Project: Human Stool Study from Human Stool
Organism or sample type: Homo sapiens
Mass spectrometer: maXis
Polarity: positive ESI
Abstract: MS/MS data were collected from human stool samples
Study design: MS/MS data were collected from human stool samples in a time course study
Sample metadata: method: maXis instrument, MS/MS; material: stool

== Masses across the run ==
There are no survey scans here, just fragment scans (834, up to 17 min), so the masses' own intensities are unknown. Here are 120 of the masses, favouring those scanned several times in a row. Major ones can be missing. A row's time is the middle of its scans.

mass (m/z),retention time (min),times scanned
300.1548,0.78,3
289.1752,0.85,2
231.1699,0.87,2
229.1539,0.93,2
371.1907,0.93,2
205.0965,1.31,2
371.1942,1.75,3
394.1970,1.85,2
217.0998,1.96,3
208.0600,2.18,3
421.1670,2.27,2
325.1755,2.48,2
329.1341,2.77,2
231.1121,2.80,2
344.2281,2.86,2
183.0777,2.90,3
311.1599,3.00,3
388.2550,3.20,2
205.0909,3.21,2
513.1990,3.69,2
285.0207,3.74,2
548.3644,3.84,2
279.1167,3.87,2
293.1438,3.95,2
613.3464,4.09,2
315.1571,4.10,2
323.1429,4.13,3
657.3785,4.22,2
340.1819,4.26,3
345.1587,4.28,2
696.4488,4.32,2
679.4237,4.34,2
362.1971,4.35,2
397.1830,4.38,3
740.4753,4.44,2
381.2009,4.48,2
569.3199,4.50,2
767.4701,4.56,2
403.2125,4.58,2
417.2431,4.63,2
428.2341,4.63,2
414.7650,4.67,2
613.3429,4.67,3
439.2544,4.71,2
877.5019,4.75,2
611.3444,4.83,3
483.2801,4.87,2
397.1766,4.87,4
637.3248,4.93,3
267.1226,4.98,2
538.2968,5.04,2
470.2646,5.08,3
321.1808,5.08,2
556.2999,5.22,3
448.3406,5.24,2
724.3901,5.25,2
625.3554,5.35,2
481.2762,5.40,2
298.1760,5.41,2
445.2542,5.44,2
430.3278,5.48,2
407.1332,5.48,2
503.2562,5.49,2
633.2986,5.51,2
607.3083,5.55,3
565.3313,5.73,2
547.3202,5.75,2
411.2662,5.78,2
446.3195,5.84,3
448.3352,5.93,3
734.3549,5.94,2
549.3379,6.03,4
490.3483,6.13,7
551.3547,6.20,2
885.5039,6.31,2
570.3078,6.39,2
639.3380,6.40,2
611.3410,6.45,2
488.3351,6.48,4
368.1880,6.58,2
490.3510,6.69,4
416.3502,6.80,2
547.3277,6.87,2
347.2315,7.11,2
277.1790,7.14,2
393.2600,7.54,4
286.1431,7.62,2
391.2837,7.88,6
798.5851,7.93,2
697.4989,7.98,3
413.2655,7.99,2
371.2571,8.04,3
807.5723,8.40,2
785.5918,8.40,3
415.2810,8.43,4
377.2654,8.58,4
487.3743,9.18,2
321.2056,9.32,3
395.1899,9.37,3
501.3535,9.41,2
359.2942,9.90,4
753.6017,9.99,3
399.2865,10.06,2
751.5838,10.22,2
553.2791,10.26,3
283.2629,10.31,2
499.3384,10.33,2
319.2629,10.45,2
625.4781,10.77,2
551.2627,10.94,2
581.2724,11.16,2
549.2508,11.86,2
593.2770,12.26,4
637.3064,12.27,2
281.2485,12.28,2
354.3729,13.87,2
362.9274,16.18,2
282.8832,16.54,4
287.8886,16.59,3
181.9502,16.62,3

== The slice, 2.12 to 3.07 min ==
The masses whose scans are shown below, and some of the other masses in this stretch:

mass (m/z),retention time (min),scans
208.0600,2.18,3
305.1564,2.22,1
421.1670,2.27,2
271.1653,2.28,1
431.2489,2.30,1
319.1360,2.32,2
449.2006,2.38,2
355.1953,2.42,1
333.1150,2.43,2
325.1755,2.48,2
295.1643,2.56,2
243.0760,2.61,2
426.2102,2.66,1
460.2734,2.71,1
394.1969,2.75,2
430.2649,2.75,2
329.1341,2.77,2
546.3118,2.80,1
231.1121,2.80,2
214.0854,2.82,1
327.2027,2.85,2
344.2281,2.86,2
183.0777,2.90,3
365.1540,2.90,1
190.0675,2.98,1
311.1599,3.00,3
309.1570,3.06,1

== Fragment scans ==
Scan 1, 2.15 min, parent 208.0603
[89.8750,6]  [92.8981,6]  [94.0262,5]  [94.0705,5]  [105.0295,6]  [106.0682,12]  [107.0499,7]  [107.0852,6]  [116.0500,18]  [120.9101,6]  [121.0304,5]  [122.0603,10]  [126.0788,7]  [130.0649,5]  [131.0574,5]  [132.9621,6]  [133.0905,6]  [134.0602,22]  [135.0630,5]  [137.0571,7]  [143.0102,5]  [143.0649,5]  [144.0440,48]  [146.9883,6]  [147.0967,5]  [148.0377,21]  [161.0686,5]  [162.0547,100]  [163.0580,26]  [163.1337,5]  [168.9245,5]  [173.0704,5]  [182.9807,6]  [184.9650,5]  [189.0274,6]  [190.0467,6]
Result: Composition C10H10NO4+; not identified further. This scan alone may not settle the call. (p = 0.94).
Fragment ions: 162.0547 C9H8NO2+ loss of CH2O2; 144.0440 C9H6NO+ loss of CH2O2 + H2O; 134.0602 C8H8NO+ loss of C2H2O3; 130.0649 C9H8N+ loss of CH2O4; 122.0603 C7H8NO+ loss of C3H2O3; 116.0500 C8H6N+ loss of C2H4O4

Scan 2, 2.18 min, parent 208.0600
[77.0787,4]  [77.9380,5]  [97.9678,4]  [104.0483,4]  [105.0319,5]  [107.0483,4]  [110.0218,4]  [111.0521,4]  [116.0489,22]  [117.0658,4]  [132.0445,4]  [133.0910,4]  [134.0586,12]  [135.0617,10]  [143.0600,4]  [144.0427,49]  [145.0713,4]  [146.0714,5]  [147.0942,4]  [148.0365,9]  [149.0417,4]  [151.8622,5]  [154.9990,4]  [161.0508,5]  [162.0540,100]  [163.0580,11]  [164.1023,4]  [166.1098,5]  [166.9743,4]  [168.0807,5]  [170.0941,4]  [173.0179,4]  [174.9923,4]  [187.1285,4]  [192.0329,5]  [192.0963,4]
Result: Composition C10H10NO4+; not identified further. This scan alone may not settle the call. (p = 0.94).
Fragment ions: 162.0540 C9H8NO2+ loss of CH2O2; 134.0586 C8H8NO+ loss of C2H2O3; 132.0445 C8H6NO+ loss of C2H4O3; 116.0489 C8H6N+ loss of C2H4O4; 104.0483 C7H6N+

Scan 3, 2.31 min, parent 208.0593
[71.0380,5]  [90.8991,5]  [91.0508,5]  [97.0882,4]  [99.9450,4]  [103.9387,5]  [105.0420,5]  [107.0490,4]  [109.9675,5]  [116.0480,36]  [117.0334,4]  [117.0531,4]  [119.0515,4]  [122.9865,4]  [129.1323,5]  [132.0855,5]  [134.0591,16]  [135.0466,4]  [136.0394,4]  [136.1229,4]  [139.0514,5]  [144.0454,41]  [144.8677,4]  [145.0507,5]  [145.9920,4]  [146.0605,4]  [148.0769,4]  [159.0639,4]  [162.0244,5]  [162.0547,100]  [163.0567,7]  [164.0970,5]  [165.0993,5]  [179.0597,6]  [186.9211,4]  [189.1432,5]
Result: Best ion formula, uncertain: C10H10NO4+. This scan alone may not settle the call. (p = 0.90).
Fragment ions: 162.0547 C9H8NO2+ loss of CH2O2; 146.0605 C9H8NO+ loss of CH2O3; 136.0394 C7H6NO2+ loss of C3H4O2; 134.0591 C8H8NO+ loss of C2H2O3; 117.0334 C8H5O+ loss of C2H5NO3; 107.0490 C7H7O+

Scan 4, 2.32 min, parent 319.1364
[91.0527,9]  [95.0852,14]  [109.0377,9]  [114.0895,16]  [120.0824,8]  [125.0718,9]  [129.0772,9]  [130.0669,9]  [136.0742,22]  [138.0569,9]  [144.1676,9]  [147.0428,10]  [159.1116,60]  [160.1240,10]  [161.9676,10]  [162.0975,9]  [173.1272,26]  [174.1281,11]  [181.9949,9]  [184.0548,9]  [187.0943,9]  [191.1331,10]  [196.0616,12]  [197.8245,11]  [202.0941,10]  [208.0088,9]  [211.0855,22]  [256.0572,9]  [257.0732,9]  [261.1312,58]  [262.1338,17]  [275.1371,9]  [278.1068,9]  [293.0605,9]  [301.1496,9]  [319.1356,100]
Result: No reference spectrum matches. Formula: undetermined. Mass differences fit C5H8O4 to 187.0943. By mass alone: 95.0852 C7H11+.

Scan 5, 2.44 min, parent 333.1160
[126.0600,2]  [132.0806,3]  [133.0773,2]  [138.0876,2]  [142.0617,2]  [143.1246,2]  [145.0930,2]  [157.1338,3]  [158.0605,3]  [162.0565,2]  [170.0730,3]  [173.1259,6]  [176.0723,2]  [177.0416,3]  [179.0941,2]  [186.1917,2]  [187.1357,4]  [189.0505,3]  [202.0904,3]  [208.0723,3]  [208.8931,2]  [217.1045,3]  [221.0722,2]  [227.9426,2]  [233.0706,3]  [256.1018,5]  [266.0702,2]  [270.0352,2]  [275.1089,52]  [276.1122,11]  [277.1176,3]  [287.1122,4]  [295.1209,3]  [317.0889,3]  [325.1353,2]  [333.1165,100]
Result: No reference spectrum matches. Formula: undetermined. By mass alone: 132.0806 C9H10N+.

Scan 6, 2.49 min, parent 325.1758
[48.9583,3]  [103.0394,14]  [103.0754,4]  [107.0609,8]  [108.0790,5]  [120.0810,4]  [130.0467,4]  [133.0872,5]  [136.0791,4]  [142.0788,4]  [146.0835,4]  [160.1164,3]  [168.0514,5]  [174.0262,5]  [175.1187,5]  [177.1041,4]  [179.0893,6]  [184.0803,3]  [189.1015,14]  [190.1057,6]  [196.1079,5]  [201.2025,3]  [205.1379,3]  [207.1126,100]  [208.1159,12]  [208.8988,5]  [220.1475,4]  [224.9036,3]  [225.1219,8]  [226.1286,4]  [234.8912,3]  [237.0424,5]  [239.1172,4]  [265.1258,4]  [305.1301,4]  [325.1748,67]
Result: Best ion formula, uncertain: C16H25N2O5+. This scan alone may not settle the call. (p = 0.80).
Fragment ions: 325.1748 C16H25N2O5+ (precursor); 225.1219 C11H17N2O3+; 207.1126 C11H15N2O2+; 189.1015 C11H13N2O+; 120.0810 C8H10N+; 107.0609 C6H7N2+; 103.0754 C5H11O2+; 103.0394 C4H7O3+

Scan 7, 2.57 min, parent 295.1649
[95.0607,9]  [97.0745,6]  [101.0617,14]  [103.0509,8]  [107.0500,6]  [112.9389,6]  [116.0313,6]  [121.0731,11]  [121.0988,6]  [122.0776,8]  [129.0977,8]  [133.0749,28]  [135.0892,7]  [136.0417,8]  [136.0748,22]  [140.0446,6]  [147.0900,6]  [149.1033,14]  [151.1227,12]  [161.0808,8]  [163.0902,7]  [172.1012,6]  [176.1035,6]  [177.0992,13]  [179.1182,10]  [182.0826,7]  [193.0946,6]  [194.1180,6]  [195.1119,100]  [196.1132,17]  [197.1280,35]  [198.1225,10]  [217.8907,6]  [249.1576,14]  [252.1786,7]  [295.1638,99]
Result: Best ion formula, uncertain: C15H23N2O4+. (p = 0.64).
Fragment ions: 295.1638 C15H23N2O4+ (precursor); 249.1576 C14H21N2O2+ loss of CH2O2; 197.1280 C10H17N2O2+ loss of C5H6O2; 195.1119 C10H15N2O2+; 194.1180 C11H16NO2+; 179.1182 C10H15N2O+; 161.0808 C7H13O4+; 151.1227 C9H15N2+; 136.0748 C8H10NO+; 133.0749 C8H9N2+; 95.0607 C5H7N2+

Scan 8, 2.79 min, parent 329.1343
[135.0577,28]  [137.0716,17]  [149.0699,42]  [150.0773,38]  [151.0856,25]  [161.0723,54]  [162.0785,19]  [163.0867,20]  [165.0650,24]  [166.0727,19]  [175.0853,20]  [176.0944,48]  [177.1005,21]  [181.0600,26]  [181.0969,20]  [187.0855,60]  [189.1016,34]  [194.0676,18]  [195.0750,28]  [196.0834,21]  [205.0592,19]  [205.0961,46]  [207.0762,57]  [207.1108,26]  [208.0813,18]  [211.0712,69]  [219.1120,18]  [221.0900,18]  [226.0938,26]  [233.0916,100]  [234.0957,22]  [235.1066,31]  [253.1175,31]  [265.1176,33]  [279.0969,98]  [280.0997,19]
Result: Ion C14H21N2O7+, likely [M+H]+ of C14H20N2O7; structure open. (p = 0.90).
Ranked candidates for C14H20N2O7 [M+H]+: CC=C(NC1=C(OC)C(=NCC(=O)O)CC(O)(CO)C1)C(=O)O (0.21); COC1=C(NC(C(=O)O)C(C)O)C=C(CO)CC1=NCC(=O)O (in silico) (0.07); not listed (0.72)
Fragment ions: 279.0969 C13H15N2O5+; 265.1176 C13H17N2O4+ loss of CH2O2 + H2O; 253.1175 C12H17N2O4+ loss of C2H4O3; 235.1066 C12H15N2O3+ loss of C2H6O4; 233.0916 C12H13N2O3+; 226.0938 C10H14N2O4+•; 221.0900 C11H13N2O3+; 219.1120 C12H15N2O2+; 211.0712 C9H11N2O4+; 207.1108 C11H15N2O2+; 207.0762 C10H11N2O3+; 205.0961 C11H13N2O2+; 196.0834 C9H12N2O3+•; 195.0750 C9H11N2O3+; 194.0676 C9H10N2O3+•; 189.1016 C11H13N2O+; 187.0855 C11H11N2O+; 181.0969 C9H13N2O2+; 181.0600 C8H9N2O3+; 176.0944 C10H12N2O+•; 175.0853 C10H11N2O+; 166.0727 C8H10N2O2+•; 165.0650 C8H9N2O2+; 163.0867 C9H11N2O+; 151.0856 C8H11N2O+; 150.0773 C8H10N2O+•; 149.0699 C8H9N2O+

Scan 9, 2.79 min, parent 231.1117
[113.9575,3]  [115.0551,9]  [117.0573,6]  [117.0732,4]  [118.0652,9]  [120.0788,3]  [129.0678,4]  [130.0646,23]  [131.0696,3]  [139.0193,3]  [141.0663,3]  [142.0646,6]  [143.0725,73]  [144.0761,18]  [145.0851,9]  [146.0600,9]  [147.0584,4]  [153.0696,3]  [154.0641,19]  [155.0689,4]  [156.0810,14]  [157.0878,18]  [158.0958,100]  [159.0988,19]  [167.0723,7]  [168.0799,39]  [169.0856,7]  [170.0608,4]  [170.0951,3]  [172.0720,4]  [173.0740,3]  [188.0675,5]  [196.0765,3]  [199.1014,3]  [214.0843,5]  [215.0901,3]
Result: Level 3: C13H14N2O2 | [M+H]+ | Tetrahydroharman-3-carboxylic acid or isomer | CC1NC(C(=O)O)Cc2c1[nH]c1ccccc21.
Fragment ions: 168.0799 C12H10N+ loss of CH5NO2; 158.0958 C11H12N+ loss of C2H3NO2; 157.0878 C11H11N+•; 156.0810 C11H10N+ loss of C2H5NO2; 154.0641 C11H8N+ loss of C2H7NO2; 146.0600 C9H8NO+ loss of C4H7NO; 143.0725 C10H9N+•; 142.0646 C10H8N+ loss of C3H7NO2; 141.0663 C6H9N2O2+ loss of C7H6; 130.0646 C9H8N+; 118.0652 C8H8N+

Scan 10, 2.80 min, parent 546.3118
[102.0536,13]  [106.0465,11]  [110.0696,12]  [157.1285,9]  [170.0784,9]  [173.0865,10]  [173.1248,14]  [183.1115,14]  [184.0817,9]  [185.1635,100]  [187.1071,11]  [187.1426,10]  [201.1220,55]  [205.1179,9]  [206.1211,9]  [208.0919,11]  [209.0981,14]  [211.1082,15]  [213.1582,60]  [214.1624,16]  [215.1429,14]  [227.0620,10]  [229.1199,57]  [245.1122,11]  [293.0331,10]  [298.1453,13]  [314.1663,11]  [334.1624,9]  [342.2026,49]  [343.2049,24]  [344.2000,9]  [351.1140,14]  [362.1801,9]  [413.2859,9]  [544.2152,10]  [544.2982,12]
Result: Best ion formula, uncertain: C24H44N5O9+. (p = 0.55).
Fragment ions: 362.1801 C16H28NO8+; 351.1140 C11H19N4O9+; 344.2000 C12H30N3O8+; 314.1663 C9H24N5O7+; 245.1122 C10H17N2O5+; 227.0620 C4H11N4O7+; 215.1429 C15H19O+; 213.1582 C11H21N2O2+; 211.1082 C10H15N2O3+; 208.0919 C6H14N3O5+; 205.1179 C8H17N2O4+; 201.1220 C9H17N2O3+; 187.1426 C9H19N2O2+; 187.1071 C8H15N2O3+; 185.1635 C10H21N2O+; 183.1115 C9H15N2O2+

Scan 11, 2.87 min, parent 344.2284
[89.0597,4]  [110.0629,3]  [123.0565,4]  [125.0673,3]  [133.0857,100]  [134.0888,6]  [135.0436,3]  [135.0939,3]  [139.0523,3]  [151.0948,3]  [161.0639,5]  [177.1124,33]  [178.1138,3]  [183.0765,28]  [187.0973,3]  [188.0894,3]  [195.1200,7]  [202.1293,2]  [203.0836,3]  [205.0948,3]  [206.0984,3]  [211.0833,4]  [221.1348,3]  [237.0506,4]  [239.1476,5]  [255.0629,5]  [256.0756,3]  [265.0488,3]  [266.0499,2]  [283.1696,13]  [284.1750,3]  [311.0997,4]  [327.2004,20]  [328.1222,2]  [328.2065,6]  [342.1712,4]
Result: [M+NH4]+ of C14H30O8; best candidate, uncertain: heptaethylene glycol, OCCOCCOCCOCCOCCOCCOCCO. This scan alone may not settle the call. (p = 0.54).
Ranked candidates for C14H30O8 [M+NH4]+: heptaethylene glycol, OCCOCCOCCOCCOCCOCCOCCO (0.54); not listed (0.46)
Fragment ions: 327.2004 C14H31O8+ loss of NH3; 239.1476 C10H23O6+; 177.1124 C8H17O4+; 133.0857 C6H13O3+

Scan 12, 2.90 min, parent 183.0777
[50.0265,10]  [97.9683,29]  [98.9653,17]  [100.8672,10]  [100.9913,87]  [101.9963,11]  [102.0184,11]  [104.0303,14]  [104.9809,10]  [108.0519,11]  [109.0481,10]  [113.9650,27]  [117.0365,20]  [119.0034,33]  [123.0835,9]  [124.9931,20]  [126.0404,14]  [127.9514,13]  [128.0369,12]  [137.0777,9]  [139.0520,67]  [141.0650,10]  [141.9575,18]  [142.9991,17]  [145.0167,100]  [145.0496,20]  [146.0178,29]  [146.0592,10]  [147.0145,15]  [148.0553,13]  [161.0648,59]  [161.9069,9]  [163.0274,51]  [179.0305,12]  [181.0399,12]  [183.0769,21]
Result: Best ion formula, uncertain: C6H16O4P+. This spectrum alone may not be enough to confirm it. Much of the strong signal is not assigned to this ion.

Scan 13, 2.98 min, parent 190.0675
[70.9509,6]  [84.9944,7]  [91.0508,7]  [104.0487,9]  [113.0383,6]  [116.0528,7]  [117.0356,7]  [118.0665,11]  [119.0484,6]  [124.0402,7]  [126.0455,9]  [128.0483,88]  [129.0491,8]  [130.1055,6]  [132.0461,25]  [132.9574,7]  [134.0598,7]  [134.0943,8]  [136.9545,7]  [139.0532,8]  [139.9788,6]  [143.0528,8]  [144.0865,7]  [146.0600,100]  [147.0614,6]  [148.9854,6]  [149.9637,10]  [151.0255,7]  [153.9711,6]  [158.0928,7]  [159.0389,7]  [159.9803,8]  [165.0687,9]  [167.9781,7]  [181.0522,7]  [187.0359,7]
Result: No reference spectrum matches. Formula: undetermined. By mass alone: 128.0483 C9H6N+, 113.0383 C9H5+, 104.0487 C7H6N+.

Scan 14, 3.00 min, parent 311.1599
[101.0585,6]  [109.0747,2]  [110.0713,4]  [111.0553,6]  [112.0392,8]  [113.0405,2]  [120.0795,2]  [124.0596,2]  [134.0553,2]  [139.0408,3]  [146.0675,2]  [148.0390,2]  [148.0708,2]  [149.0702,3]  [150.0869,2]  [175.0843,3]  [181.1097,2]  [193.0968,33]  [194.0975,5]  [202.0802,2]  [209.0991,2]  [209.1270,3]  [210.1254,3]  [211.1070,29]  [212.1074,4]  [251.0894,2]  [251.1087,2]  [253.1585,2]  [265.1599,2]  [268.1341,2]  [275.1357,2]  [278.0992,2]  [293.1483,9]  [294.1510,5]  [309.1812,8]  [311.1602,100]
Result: Best ion formula, uncertain: C15H23N2O5+. (p = 0.59).
Fragment ions: 311.1602 C15H23N2O5+ (precursor); 293.1483 C15H21N2O4+ loss of H2O; 251.0894 C13H15O5+ loss of C2H8N2; 211.1070 C10H15N2O3+; 209.1270 C11H17N2O2+; 193.0968 C10H13N2O2+; 149.0702 C8H9N2O+; 148.0390 C8H6NO2+; 124.0596 C3H10NO4+; 120.0795 C8H10N+; 112.0392 C5H6NO2+; 111.0553 C5H7N2O+; 109.0747 C6H9N2+; 101.0585 C5H9O2+

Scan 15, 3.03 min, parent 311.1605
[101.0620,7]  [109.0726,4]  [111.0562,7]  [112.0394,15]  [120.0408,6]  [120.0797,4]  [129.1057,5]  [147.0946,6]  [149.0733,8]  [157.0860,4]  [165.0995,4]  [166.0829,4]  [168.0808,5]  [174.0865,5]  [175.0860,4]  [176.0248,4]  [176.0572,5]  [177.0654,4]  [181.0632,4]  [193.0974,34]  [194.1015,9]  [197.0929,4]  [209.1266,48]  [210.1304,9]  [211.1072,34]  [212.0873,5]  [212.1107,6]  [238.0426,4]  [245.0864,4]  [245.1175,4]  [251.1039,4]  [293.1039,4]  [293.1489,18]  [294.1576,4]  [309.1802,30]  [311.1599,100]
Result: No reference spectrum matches. Ranked ion formulas (unconfirmed): C15H23N2O5+ 0.24. Mass differences fit H2O to 293.1489. By mass alone: 157.0860 C8H13O3+, 120.0797 C8H10N+, 112.0394 C5H6NO2+.

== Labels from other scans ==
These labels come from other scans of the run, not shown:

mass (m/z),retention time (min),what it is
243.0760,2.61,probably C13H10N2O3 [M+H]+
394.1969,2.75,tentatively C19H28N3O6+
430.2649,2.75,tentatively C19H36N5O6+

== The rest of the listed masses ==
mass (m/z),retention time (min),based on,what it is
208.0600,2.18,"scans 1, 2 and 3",probably C10H10NO4+
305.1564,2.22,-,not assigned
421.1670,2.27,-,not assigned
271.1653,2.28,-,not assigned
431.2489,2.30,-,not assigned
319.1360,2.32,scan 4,not assigned
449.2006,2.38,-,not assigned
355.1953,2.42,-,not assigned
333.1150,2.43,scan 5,not assigned
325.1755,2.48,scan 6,tentatively C16H25N2O5+
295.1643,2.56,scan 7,tentatively C15H23N2O4+
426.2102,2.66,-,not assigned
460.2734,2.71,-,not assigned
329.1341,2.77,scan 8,probably C14H20N2O7 [M+H]+
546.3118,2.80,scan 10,tentatively C24H44N5O9+
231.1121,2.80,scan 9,"tentatively Tetrahydroharman-3-carboxylic acid or an isomer, C13H14N2O2 [M+H]+"
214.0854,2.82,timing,probably [M+H-NH3]+ of the molecule that gives 231.1121 (tentatively Tetrahydroharman-3-carboxylic acid or an isomer)
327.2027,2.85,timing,"probably [M+H]+ of the molecule that gives 344.2281 (tentatively heptaethylene glycol), usually a lab contaminant"
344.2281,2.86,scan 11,"tentatively heptaethylene glycol, C14H30O8 [M+NH4]+, usually a lab contaminant"
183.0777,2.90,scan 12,tentatively C6H16O4P+ (the spectrum may be mixed)
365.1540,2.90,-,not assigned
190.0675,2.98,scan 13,not assigned
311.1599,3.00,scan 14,tentatively C15H23N2O5+
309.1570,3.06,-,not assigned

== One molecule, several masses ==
- At 2.80 min, 2 masses probably come from one molecule, tentatively Tetrahydroharman-3-carboxylic acid or an isomer (C13H14N2O2): 231.1121 [M+H]+ and 214.0854 [M+H-NH3]+.
- At 2.86 min, 2 masses probably come from one molecule, tentatively heptaethylene glycol (C14H30O8), usually a lab contaminant: 344.2281 [M+NH4]+ and 327.2027 [M+H]+.